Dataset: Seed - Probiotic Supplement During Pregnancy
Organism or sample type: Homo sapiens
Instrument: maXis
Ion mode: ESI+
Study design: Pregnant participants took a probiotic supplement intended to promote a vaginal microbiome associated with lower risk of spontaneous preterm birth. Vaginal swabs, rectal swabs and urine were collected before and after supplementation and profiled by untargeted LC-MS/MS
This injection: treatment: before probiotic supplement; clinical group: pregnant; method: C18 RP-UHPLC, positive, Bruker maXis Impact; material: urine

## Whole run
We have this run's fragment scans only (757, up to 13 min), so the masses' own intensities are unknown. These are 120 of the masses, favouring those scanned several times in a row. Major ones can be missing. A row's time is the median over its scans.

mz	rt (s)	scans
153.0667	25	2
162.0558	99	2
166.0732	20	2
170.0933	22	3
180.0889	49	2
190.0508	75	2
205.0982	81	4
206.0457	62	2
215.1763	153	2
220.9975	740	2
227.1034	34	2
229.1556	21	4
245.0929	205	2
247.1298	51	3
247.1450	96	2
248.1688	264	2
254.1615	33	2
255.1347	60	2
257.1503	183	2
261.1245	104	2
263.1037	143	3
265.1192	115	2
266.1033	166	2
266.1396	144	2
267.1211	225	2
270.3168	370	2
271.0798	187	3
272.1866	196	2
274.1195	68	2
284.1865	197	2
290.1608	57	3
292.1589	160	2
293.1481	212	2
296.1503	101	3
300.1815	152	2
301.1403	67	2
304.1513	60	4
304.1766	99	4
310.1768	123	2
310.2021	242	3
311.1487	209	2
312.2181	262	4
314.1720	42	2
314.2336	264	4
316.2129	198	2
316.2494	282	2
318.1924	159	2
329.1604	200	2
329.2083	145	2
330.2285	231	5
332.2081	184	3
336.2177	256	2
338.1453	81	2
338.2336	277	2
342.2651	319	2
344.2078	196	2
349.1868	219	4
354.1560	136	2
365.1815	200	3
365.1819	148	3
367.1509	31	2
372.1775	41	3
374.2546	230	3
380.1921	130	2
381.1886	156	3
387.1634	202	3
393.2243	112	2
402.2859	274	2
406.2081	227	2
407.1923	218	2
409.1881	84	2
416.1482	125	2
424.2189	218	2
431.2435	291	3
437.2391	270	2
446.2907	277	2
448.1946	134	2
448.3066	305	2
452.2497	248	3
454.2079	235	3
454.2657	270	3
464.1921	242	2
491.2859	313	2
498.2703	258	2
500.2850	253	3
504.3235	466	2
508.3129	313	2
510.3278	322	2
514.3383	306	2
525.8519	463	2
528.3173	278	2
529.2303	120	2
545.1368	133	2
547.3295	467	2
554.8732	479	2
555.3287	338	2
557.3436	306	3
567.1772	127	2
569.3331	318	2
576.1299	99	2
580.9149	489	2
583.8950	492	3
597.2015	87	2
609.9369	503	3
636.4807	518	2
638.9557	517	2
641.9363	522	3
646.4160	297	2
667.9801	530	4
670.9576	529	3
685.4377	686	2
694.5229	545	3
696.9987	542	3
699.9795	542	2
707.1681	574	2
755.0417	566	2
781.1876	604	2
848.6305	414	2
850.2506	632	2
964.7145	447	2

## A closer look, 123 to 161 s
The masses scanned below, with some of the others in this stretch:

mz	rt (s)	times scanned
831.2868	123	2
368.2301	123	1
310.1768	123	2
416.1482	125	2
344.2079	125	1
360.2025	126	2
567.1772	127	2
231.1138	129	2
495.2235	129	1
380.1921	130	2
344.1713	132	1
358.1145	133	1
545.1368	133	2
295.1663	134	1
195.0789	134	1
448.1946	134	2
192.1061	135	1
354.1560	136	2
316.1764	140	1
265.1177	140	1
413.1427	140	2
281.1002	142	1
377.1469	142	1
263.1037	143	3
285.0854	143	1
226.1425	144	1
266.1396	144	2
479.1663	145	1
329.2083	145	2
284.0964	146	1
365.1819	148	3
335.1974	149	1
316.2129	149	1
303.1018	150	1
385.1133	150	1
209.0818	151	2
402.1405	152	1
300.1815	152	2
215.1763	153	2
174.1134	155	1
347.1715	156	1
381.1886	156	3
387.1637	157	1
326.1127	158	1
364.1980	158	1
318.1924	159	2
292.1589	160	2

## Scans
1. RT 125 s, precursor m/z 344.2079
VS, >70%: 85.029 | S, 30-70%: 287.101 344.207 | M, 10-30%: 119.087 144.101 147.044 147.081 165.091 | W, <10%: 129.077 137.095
The ion is C17H30NO6+. A better scan would help confirm this. (p = 0.95).
Fragment ions:
  85.029 = C4H5O2+
  147.081 = C10H11O+
  165.091 = C10H13O2+
  344.207 = precursor

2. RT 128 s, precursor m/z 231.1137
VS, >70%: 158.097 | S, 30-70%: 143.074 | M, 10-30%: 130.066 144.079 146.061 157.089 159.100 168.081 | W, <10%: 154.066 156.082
Tetrahydroharman-3-carboxylic acid, C13H14N2O2, [M+H]+, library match (level 2). SMILES CC1NC(C(=O)O)Cc2c1[nH]c1ccccc21. Compound class: Alkaloids and derivatives / Harmala alkaloids.
Fragment ions:
  130.066 = C9H8N+ indolylmethyl (quinolinium)
  143.074 = C10H9N+•
  146.061 = C9H8NO+ loss of C4H7NO
  154.066 = C11H8N+ loss of C2H7NO2
  156.082 = C11H10N+ loss of C2H5NO2
  157.089 = C11H11N+•
  158.097 = C11H12N+ loss of C2H3NO2
  168.081 = C12H10N+ loss of CH5NO2

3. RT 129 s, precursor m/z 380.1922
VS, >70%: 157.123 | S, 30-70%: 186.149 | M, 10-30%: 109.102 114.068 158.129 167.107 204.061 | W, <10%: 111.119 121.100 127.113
The ion is C16H30NO9+. A better scan would help confirm this. (p = 0.92).
Fragment ions:
  109.102 = C8H13+
  127.113 = C8H15O+
  157.123 = C9H17O2+
  167.107 = C10H15O2+
  186.149 = C10H20NO2+

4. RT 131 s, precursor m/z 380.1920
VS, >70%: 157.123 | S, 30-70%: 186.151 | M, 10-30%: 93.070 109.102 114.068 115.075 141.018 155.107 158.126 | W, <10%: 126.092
The ion is C16H30NO9+. A better scan would help confirm this. (p = 0.90).
Fragment ions:
  93.070 = C7H9+
  109.102 = C8H13+
  141.018 = C6H5O4+
  155.107 = C9H15O2+
  157.123 = C9H17O2+
  186.151 = C10H20NO2+

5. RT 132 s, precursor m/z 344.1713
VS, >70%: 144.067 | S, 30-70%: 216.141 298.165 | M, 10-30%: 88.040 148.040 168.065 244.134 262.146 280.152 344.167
Tentative composition C16H26NO7+. (p = 0.80).
Fragment ions:
  88.040 = C3H6NO2+
  144.067 = C6H10NO3+
  148.040 = C8H6NO2+
  216.141 = C14H18NO+
  244.134 = C15H18NO2+
  262.146 = C15H20NO3+
  298.165 = C15H24NO5+ loss of CH2O2

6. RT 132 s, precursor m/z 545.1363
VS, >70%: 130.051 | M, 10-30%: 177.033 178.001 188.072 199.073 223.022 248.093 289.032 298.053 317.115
Ion C21H29N4O9S2+, likely [M+H]+ of C21H28N4O9S2; structure open. (p = 0.99). Likely class: Carboxylic acids and derivatives.
Candidates for C21H28N4O9S2 [M+H]+, with the chance of each:
  NC(CSSCC(NC(=O)CCC(NC(=O)Cc1ccccc1)C(=O)O)C(=O)NCC(=O)O)C(=O)O (in silico) (0.20)
  none of these (0.80)
Fragment ions:
  130.051 = C5H8NO3+
  177.033 = C5H9N2O3S+
  178.001 = C5H8NO2S2+
  188.072 = C11H10NO2+
  199.073 = C8H11N2O4+
  248.093 = C13H14NO4+

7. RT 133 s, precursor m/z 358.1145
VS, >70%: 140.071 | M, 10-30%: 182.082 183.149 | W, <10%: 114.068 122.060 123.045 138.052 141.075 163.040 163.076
Ion C15H20NO9+, likely [M+H]+ of C15H19NO9; structure open. (p = 0.96). Likely class: Organooxygen compounds.
Candidates for C15H19NO9 [M+H]+, with the chance of each:
  COc1ccc(NC(C)=O)c(OC2OC(C(=O)O)C(O)C(O)C2O)c1 (in silico) (0.14)
  CC(=O)Nc1cc(O)c(C)cc1OC1OC(C(=O)O)C(O)C(O)C1O (0.04)
  none of these (0.82)
Fragment ions:
  122.060 = C7H8NO+
  123.045 = C7H7O2+
  140.071 = C7H10NO2+
  163.040 = C9H7O3+
  163.076 = C10H11O2+
  182.082 = C9H12NO3+

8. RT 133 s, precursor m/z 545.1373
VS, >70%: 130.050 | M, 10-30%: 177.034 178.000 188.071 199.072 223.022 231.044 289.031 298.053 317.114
Ion C21H29N4O9S2+, likely [M+H]+ of C21H28N4O9S2; structure open. (p = 0.99). Likely class: Carboxylic acids and derivatives.
Candidates for C21H28N4O9S2 [M+H]+, with the chance of each:
  NC(CSSCC(NC(=O)CCC(NC(=O)Cc1ccccc1)C(=O)O)C(=O)NCC(=O)O)C(=O)O (in silico) (0.20)
  none of these (0.80)
Fragment ions:
  130.050 = C5H8NO3+
  178.000 = C5H8NO2S2+
  188.071 = C11H10NO2+
  199.072 = C8H11N2O4+

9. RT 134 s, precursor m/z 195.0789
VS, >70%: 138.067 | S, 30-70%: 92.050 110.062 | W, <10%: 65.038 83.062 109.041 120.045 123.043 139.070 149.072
Low-mass fragments fit 92.050 C6H6N+, 83.062 C4H7N2+.

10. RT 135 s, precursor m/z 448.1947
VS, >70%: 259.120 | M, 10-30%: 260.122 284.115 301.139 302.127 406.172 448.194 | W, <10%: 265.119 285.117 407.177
Tentatively NC1=NC2NCC(CNc3ccc(C(=O)NC(CCC(=O)O)C(=O)O)cc3)NC2C(=O)N1 (C19H25N7O6, [M+H]+). (p = 0.58).
Candidates for C19H25N7O6 [M+H]+, with the chance of each:
  NC1=NC2NCC(CNc3ccc(C(=O)NC(CCC(=O)O)C(=O)O)cc3)NC2C(=O)N1 (0.58)
  none of these (0.42)
Fragment ions:
  265.119 = C13H17N2O4+
  301.139 = C11H19N5O5+•
  302.127 = C14H16N5O3+
  406.172 = C18H24N5O6+ loss of CH2N2
  448.194 = precursor

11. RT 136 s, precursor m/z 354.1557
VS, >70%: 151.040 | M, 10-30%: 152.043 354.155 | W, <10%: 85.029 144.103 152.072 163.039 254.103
The ion is C17H24NO7+. (p = 0.98).
Fragment ions:
  151.040 = C8H7O3+
  152.072 = C8H10NO2+
  254.103 = C12H16NO5+
  354.155 = precursor

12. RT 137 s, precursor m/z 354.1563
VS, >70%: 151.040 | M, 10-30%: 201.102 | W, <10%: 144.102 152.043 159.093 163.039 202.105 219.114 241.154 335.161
The ion is C17H24NO7+. A better scan would help confirm this. (p = 0.96).
Fragment ions:
  144.102 = C7H14NO2+
  151.040 = C8H7O3+

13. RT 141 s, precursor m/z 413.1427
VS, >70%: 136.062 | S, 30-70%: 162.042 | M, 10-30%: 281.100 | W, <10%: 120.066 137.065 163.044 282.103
C15H20N6O8, seen as [M+H]+. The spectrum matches N6-Threonylcarbamoyladenosine, CC(O)C(NC(=O)Nc1ncnc2c1ncn2C1OC(CO)C(O)C1O)C(=O)O (MSI level 2). Belongs to Nucleosides, nucleotides, and analogues > Purine nucleosides.
Fragment ions:
  120.066 = C4H10NO3+
  136.062 = C5H6N5+ protonated adenine
  162.042 = C6H4N5O+

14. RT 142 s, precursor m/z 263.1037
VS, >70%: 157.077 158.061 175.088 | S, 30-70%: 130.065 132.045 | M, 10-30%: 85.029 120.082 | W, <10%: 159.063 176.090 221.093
Ion C13H15N2O4+, likely [M+H]+ of C13H14N2O4; structure open. (p = 0.97).
Fragment ions:
  85.029 = C4H5O2+
  120.082 = C8H10N+
  130.065 = C9H8N+
  132.045 = C8H6NO+
  157.077 = C10H9N2+
  158.061 = C10H8NO+
  175.088 = C10H11N2O+ loss of C3H4O3
  221.093 = C11H13N2O3+ loss of C2H2O

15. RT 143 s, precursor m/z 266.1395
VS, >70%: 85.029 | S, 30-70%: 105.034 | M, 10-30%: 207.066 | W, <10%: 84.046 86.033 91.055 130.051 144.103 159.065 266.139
The ion is C14H20NO4+. (p = 1.00). Likely class: Benzene and substituted derivatives.
Fragment ions:
  84.046 = C4H6NO+
  85.029 = C4H5O2+
  91.055 = C7H7+
  105.034 = C7H5O+
  130.051 = C5H8NO3+
  144.103 = C7H14NO2+
  207.066 = C11H11O4+ loss of C3H9N
  266.139 = precursor

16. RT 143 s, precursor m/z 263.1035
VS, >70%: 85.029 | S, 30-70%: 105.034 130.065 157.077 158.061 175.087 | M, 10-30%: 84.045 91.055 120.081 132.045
Ion C13H15N2O4+, likely [M+H]+ of C13H14N2O4; structure open. (p = 0.94).
Fragment ions:
  84.045 = C4H6NO+
  85.029 = C4H5O2+
  91.055 = C7H7+
  105.034 = C7H5O+
  120.081 = C8H10N+
  130.065 = C9H8N+
  132.045 = C8H6NO+
  157.077 = C10H9N2+
  158.061 = C10H8NO+
  175.087 = C10H11N2O+ loss of C3H4O3

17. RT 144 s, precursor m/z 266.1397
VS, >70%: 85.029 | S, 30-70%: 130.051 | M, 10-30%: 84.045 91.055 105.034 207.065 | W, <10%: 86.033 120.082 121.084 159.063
The ion is C14H20NO4+. (p = 1.00).
Fragment ions:
  84.045 = C4H6NO+
  85.029 = C4H5O2+
  91.055 = C7H7+
  105.034 = C7H5O+
  120.082 = C8H10N+
  130.051 = C5H8NO3+
  207.065 = C11H11O4+ loss of C3H9N

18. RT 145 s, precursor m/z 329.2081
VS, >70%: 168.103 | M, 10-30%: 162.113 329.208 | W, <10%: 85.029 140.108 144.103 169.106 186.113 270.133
Ion C16H29N2O5+, likely [M+H]+ of C16H28N2O5; structure open. (p = 0.82).
Candidates for C16H28N2O5 [M+H]+, with the chance of each:
  C[N+](C)(C)CC(CC(=O)[O-])OC(=O)CCC(=O)N1CCCCC1 (in silico) (0.18)
  none of these (0.82)
Fragment ions:
  140.108 = C8H14NO+
  162.113 = C7H16NO3+
  168.103 = C9H14NO2+
  186.113 = C9H16NO3+
  329.208 = precursor

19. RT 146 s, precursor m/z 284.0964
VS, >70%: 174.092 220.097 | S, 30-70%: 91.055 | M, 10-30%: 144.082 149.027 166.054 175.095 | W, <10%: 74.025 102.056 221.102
Ion C13H18NO4S+, likely [M+H]+ of C13H17NO4S; structure open. (p = 0.99).
Candidates for C13H17NO4S [M+H]+, with the chance of each:
  4-methylsulfinyl-2-[(2-phenylacetyl)amino]butanoic acid, CS(=O)CCC(NC(=O)Cc1ccccc1)C(=O)O (in silico) (0.21)
  none of these (0.79)
Fragment ions:
  91.055 = C7H7+
  102.056 = C4H8NO2+
  144.082 = C10H10N+
  149.027 = C5H9O3S+
  166.054 = C5H12NO3S+
  174.092 = C11H12NO+
  220.097 = C12H14NO3+ loss of CH4OS

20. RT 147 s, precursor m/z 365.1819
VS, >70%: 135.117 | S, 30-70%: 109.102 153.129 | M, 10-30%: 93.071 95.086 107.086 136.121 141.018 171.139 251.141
Ion C16H29O9+, likely [M+H]+ of C16H28O9; structure open. (p = 0.85).
Fragment ions:
  93.071 = C7H9+
  95.086 = C7H11+
  107.086 = C8H11+
  109.102 = C8H13+
  135.117 = C10H15+
  141.018 = C6H5O4+
  153.129 = C10H17O+
  171.139 = C10H19O2+

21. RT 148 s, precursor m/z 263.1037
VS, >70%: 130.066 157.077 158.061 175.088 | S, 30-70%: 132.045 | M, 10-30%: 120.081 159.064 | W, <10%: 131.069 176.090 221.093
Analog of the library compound (CC(=O)NC(Cc1c[nH]c2ccccc(=O)c12)C(=O)O); mass difference -12.0000, -C. So [M+H]+ of C13H14N2O4. The scaffold is a hypothesis.
Fragment ions:
  120.081 = C8H10N+
  130.066 = C9H8N+
  157.077 = C10H9N2+
  158.061 = C10H8NO+
  175.088 = C10H11N2O+ loss of C3H4O3

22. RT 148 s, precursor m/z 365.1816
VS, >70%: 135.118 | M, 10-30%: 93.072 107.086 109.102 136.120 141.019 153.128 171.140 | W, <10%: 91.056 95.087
Ion C16H29O9+, likely [M+H]+ of C16H28O9; structure open. (p = 0.84).
Fragment ions:
  107.086 = C8H11+
  109.102 = C8H13+
  135.118 = C10H15+
  141.019 = C6H5O4+
  153.128 = C10H17O+
  171.140 = C10H19O2+

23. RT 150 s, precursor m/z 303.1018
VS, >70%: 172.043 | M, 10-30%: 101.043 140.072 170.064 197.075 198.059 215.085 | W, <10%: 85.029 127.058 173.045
Ion C12H19N2O5S+, likely [M+H]+ of C12H18N2O5S; structure open. (p = 0.93). Likely class: Carboxylic acids and derivatives.
Fragment ions:
  85.029 = C4H5O2+
  101.043 = C5H9S+
  127.058 = C7H11S+
  140.072 = C7H10NO2+
  170.064 = C8H12NOS+
  172.043 = C7H10NO2S+
  197.075 = C9H13N2OS+
  198.059 = C9H12NO2S+
  215.085 = C9H15N2O2S+ loss of C3H4O3

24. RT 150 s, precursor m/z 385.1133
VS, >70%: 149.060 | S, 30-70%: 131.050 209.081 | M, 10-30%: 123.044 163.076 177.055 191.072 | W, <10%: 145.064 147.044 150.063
The ion is C17H21O10+. (p = 0.99).
Fragment ions:
  123.044 = C7H7O2+
  131.050 = C9H7O+
  147.044 = C9H7O2+
  149.060 = C9H9O2+
  163.076 = C10H11O2+
  177.055 = C10H9O3+
  209.081 = C11H13O4+

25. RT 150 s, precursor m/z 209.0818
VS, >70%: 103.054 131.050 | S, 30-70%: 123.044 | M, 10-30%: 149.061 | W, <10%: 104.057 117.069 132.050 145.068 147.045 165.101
The ion is C11H13O4+. (p = 1.00).
Fragment ions:
  103.054 = C8H7+
  123.044 = C7H7O2+ loss of C4H6O2
  131.050 = C9H7O+ loss of C2H6O3
  147.045 = C9H7O2+ loss of C2H6O2
  149.061 = C9H9O2+ loss of C2H4O2

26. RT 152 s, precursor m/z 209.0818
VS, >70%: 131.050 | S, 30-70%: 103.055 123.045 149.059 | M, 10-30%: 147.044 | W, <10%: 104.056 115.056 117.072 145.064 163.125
Tentative composition C11H13O4+. May be an in-source fragment. (p = 0.86).
Fragment ions:
  103.055 = C8H7+
  123.045 = C7H7O2+ loss of C4H6O2
  131.050 = C9H7O+ loss of C2H6O3

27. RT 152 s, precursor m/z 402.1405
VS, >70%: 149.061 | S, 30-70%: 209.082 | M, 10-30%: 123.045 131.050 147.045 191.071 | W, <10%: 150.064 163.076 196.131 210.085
Ion C17H24NO10+, likely [M+NH4]+ of C17H20O10; structure open. (p = 0.99).
Candidates for C17H20O10 [M+NH4]+, with the chance of each:
  O=C1CCC(Cc2ccc(O)c(OC3OC(C(=O)O)C(O)C(O)C3O)c2)O1 (0.18)
  O=C1CCC(Cc2ccc(OC3OC(C(=O)O)C(O)C(O)C3O)c(O)c2)O1 (0.10)
  none of these (0.72)
Fragment ions:
  123.045 = C7H7O2+
  131.050 = C9H7O+
  147.045 = C9H7O2+
  149.061 = C9H9O2+
  163.076 = C10H11O2+
  191.071 = C11H11O3+
  209.082 = C11H13O4+

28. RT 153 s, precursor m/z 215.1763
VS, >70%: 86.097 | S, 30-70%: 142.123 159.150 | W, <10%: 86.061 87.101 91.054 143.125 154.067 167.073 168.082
[M+H]+ of C11H22N2O2, probably N-[5-(propanoylamino)pentyl]propanamide, CCC(=O)NCCCCCNC(=O)CC. (p = 0.72). Likely class: Carboxylic acids and derivatives.
Candidates for C11H22N2O2 [M+H]+, with the chance of each:
  N-[5-(propanoylamino)pentyl]propanamide, CCC(=O)NCCCCCNC(=O)CC (0.72)
  none of these (0.28)
Fragment ions:
  86.061 = C4H8NO+
  86.097 = C5H12N+
  91.054 = C7H7+
  142.123 = C8H16NO+ loss of C3H7NO
  159.150 = C8H19N2O+ loss of C3H4O

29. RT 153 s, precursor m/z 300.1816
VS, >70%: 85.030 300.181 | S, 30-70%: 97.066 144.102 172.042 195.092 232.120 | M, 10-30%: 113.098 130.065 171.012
Fragments are those of a acylcarnitine. Mass fits CAR 8:2;O, C15H25NO5, as [M+H]+. The places of the oxygens and of any double bond are not determined.
Fragment ions:
  85.030 = C4H5O2+
  97.066 = C6H9O+
  113.098 = C7H13O+
  144.102 = C7H14NO2+
  232.120 = C10H18NO5+ loss of C5H8
  300.181 = precursor

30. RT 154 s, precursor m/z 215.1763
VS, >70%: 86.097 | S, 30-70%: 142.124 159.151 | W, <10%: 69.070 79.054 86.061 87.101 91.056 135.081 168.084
[M+H]+ of C11H22N2O2, probably N-[5-(propanoylamino)pentyl]propanamide, CCC(=O)NCCCCCNC(=O)CC. (p = 0.72). Likely class: Carboxylic acids and derivatives.
Candidates for C11H22N2O2 [M+H]+, with the chance of each:
  N-[5-(propanoylamino)pentyl]propanamide, CCC(=O)NCCCCCNC(=O)CC (0.72)
  none of these (0.28)
Fragment ions:
  69.070 = C5H9+
  79.054 = C6H7+
  86.061 = C4H8NO+
  86.097 = C5H12N+
  142.124 = C8H16NO+ loss of C3H7NO
  159.151 = C8H19N2O+ loss of C3H4O

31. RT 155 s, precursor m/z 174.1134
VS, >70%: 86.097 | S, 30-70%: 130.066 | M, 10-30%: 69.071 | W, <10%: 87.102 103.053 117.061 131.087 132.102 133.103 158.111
Ion C8H16NO3+, likely [M+H]+ of C8H15NO3; structure open. (p = 0.99). Likely class: Carboxylic acids and derivatives.
Candidates for C8H15NO3 [M+H]+, with the chance of each:
  N-acetyl-l-leucine, CC(=O)NC(CC(C)C)C(=O)O (0.49)
  N-Acetyl-allo-isoleucine, CCC(C)C(NC(C)=O)C(=O)O (0.18)
  N-acetyl-d-norleucine, CCCCC(NC(C)=O)C(=O)O (0.09)
  none of these (0.24)
Fragment ions:
  69.071 = C5H9+
  86.097 = C5H12N+ loss of C3H4O3
  132.102 = C6H14NO2+ loss of C2H2O

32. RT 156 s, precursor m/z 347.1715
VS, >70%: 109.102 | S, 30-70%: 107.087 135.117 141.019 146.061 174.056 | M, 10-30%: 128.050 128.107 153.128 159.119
Low-mass fragments fit 135.117 C10H15+, 128.050 C9H6N+, 109.102 C8H13+.

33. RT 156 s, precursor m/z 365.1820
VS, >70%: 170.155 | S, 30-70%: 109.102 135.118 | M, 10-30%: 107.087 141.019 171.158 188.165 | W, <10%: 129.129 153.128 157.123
Tentative composition C16H29O9+. Some main peaks are unassigned, so the spectrum may be mixed.

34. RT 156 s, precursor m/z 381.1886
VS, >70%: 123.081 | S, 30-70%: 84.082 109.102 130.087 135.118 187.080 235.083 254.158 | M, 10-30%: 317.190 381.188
Candidate ion formulas, none certain: C16H33N2O4S2+, score 0.16. Low-mass fragments fit 135.118 C10H15+, 130.087 C6H12NO2+, 109.102 C8H13+, 84.082 C5H10N+. Commonly read as 84.082 (lysine or pipecolate immonium), though other structures fit.

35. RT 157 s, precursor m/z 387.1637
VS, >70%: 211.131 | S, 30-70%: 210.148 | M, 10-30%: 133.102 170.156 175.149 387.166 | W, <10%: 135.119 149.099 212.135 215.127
Tentative composition C16H28NaO9+. (p = 0.53).
Fragment ions:
  133.102 = C10H13+
  175.149 = C13H19+
  211.131 = C10H20NaO3+
  215.127 = C9H20NaO4+
  387.166 = precursor

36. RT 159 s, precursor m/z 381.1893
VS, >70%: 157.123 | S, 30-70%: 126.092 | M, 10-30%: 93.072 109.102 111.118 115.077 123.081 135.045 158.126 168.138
Low-mass fragments fit 157.123 C9H17O2+, 126.092 C7H12NO+, 111.118 C8H15+, 109.102 C8H13+.

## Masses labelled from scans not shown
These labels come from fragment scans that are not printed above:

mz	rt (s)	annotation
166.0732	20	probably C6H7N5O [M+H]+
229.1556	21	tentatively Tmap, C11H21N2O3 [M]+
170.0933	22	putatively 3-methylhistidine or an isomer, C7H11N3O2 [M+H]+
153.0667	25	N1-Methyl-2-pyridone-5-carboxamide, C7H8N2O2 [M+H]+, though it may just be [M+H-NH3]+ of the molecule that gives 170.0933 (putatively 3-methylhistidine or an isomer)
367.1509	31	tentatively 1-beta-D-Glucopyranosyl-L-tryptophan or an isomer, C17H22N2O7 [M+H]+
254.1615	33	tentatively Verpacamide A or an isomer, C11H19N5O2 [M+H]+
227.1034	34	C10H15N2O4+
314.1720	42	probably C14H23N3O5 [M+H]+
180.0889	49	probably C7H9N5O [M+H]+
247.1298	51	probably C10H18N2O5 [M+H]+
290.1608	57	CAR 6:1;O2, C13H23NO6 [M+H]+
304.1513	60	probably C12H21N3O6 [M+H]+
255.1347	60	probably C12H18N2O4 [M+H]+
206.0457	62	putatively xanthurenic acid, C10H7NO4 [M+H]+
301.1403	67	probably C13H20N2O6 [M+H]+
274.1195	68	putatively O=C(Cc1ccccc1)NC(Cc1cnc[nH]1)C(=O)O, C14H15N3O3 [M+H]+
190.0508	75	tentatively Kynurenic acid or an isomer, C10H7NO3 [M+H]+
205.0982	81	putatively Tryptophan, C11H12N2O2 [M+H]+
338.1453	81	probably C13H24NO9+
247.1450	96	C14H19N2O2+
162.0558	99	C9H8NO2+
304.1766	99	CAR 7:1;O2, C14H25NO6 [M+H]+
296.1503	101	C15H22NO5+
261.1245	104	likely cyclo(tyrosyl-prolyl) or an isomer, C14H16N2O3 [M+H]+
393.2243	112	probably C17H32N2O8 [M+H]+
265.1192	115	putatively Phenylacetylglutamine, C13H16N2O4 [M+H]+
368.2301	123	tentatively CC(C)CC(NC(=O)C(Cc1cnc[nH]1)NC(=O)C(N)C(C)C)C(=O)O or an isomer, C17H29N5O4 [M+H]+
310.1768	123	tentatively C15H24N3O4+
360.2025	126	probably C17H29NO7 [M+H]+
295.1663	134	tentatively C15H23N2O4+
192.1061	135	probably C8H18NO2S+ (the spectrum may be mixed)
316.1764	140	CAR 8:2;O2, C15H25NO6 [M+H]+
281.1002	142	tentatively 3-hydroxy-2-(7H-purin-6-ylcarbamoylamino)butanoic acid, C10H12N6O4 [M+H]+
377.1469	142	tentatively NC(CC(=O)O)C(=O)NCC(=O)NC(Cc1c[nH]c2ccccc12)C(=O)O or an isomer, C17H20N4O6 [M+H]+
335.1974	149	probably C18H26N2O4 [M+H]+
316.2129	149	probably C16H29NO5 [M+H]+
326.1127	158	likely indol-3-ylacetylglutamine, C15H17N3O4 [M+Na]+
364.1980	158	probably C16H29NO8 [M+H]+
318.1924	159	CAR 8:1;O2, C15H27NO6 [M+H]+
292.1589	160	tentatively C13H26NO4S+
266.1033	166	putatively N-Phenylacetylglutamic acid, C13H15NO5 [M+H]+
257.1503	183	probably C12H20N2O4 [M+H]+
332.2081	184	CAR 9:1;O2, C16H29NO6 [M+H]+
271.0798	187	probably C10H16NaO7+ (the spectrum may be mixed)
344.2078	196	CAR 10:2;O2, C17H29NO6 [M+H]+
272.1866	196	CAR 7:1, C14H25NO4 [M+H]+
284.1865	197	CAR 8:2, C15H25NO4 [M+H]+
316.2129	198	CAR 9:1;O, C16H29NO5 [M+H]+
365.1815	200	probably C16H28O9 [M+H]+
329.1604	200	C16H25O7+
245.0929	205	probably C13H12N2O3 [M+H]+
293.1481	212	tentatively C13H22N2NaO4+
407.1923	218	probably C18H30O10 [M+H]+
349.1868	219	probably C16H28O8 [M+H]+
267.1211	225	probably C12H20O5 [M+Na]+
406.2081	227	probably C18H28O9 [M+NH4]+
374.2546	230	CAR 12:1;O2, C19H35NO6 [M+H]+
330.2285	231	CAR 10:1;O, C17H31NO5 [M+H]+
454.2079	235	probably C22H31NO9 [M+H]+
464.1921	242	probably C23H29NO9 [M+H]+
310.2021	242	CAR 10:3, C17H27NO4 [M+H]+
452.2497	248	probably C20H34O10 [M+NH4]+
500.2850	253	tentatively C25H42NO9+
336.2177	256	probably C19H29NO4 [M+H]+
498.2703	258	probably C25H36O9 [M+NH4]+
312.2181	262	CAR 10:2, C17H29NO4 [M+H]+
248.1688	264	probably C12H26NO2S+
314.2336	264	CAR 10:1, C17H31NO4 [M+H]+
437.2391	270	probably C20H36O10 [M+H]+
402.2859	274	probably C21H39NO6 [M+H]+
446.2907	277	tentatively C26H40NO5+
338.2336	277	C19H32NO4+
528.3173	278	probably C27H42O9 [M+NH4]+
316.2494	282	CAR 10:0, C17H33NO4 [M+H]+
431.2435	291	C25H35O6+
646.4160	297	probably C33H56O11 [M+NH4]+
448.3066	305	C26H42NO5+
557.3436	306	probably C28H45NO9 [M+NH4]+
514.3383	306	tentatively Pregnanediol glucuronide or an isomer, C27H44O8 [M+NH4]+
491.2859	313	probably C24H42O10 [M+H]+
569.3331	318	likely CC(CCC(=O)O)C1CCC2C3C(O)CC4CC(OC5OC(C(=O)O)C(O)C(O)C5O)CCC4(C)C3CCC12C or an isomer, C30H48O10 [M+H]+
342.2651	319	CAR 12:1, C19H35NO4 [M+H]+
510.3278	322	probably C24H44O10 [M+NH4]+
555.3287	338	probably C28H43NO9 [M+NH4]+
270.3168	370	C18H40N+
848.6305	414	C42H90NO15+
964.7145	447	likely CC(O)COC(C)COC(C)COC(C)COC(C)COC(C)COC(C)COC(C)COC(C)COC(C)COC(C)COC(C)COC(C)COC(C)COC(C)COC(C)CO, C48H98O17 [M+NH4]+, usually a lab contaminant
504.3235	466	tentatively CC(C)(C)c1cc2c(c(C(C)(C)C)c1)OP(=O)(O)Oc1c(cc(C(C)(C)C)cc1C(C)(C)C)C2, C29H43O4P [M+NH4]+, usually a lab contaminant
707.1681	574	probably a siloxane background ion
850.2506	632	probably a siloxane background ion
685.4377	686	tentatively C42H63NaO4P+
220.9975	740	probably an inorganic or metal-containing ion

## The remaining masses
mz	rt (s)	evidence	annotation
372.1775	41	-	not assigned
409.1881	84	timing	probably [2M+H]+ of the molecule that gives 205.0982 (putatively Tryptophan)
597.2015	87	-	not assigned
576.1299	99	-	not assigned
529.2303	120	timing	probably [2M+H]+ of the molecule that gives 265.1192 (putatively Phenylacetylglutamine)
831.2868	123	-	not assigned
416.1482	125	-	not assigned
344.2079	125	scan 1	probably C17H30NO6+
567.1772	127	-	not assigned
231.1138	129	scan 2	putatively Tetrahydroharman-3-carboxylic acid, C13H14N2O2 [M+H]+
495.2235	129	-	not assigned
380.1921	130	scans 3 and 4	probably C16H30NO9+
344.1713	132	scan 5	tentatively C16H26NO7+
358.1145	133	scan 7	probably C15H19NO9 [M+H]+
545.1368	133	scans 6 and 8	probably C21H28N4O9S2 [M+H]+
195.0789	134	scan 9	not assigned
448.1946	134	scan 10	tentatively NC1=NC2NCC(CNc3ccc(C(=O)NC(CCC(=O)O)C(=O)O)cc3)NC2C(=O)N1, C19H25N7O6 [M+H]+
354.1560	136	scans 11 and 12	C17H24NO7+
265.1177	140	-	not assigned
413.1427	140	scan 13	putatively N6-Threonylcarbamoyladenosine, C15H20N6O8 [M+H]+
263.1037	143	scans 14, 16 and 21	probably C13H14N2O4 [M+H]+
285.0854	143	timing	probably [M+Na]+ of the molecule that gives 263.1037 (C13H14N2O4)
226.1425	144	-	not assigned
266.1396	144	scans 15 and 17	C14H20NO4+
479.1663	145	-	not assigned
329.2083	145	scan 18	probably C16H28N2O5 [M+H]+
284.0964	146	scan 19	probably C13H17NO4S [M+H]+
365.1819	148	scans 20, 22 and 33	probably C16H28O9 [M+H]+
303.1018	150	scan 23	probably C12H18N2O5S [M+H]+
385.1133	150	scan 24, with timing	probably [M+H]+ of the molecule that gives 402.1405 (C17H20O10)
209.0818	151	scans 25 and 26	C11H13O4+
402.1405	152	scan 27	probably C17H20O10 [M+NH4]+
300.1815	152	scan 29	CAR 8:2;O, C15H25NO5 [M+H]+
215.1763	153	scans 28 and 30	likely N-[5-(propanoylamino)pentyl]propanamide, C11H22N2O2 [M+H]+, usually a lab contaminant
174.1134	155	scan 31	probably C8H15NO3 [M+H]+
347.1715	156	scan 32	not assigned
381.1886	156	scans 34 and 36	not assigned
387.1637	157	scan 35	tentatively C16H28NaO9+
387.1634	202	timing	probably [M+Na]+ of the molecule that gives 365.1815 (C16H28O9)
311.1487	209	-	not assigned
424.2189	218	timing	probably [M+NH4]+ of the molecule that gives 407.1923 (C18H30O10)
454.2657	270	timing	probably [M+NH4]+ of the molecule that gives 437.2391 (C20H36O10)
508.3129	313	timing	probably [M+NH4]+ of the molecule that gives 491.2859 (C24H42O10)
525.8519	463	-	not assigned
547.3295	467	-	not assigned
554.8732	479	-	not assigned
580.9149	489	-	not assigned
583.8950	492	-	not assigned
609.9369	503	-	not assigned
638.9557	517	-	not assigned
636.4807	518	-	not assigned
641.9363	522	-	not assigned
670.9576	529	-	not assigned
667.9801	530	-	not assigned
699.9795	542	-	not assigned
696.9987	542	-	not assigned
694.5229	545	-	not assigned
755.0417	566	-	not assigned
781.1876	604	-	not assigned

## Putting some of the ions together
- At 81 s, 2 masses probably come from one molecule, putatively Tryptophan (C11H12N2O2): 205.0982 [M+H]+ and 409.1881 [2M+H]+.
- At 115 s, 2 masses probably come from one molecule, putatively Phenylacetylglutamine (C13H16N2O4): 265.1192 [M+H]+ and 529.2303 [2M+H]+.
- At 143 s, 2 masses probably come from one molecule, C13H14N2O4: 263.1037 [M+H]+ and 285.0854 [M+Na]+.
- At 152 s, 2 masses probably come from one molecule, C17H20O10: 402.1405 [M+NH4]+ and 385.1133 [M+H]+.
- At 200 s, 2 masses probably come from one molecule, C16H28O9: 365.1815 [M+H]+ and 387.1634 [M+Na]+.
- At 218 s, 2 masses probably come from one molecule, C18H30O10: 407.1923 [M+H]+ and 424.2189 [M+NH4]+.
- At 270 s, 2 masses probably come from one molecule, C20H36O10: 437.2391 [M+H]+ and 454.2657 [M+NH4]+.
- At 313 s, 2 masses probably come from one molecule, C24H42O10: 491.2859 [M+H]+ and 508.3129 [M+NH4]+.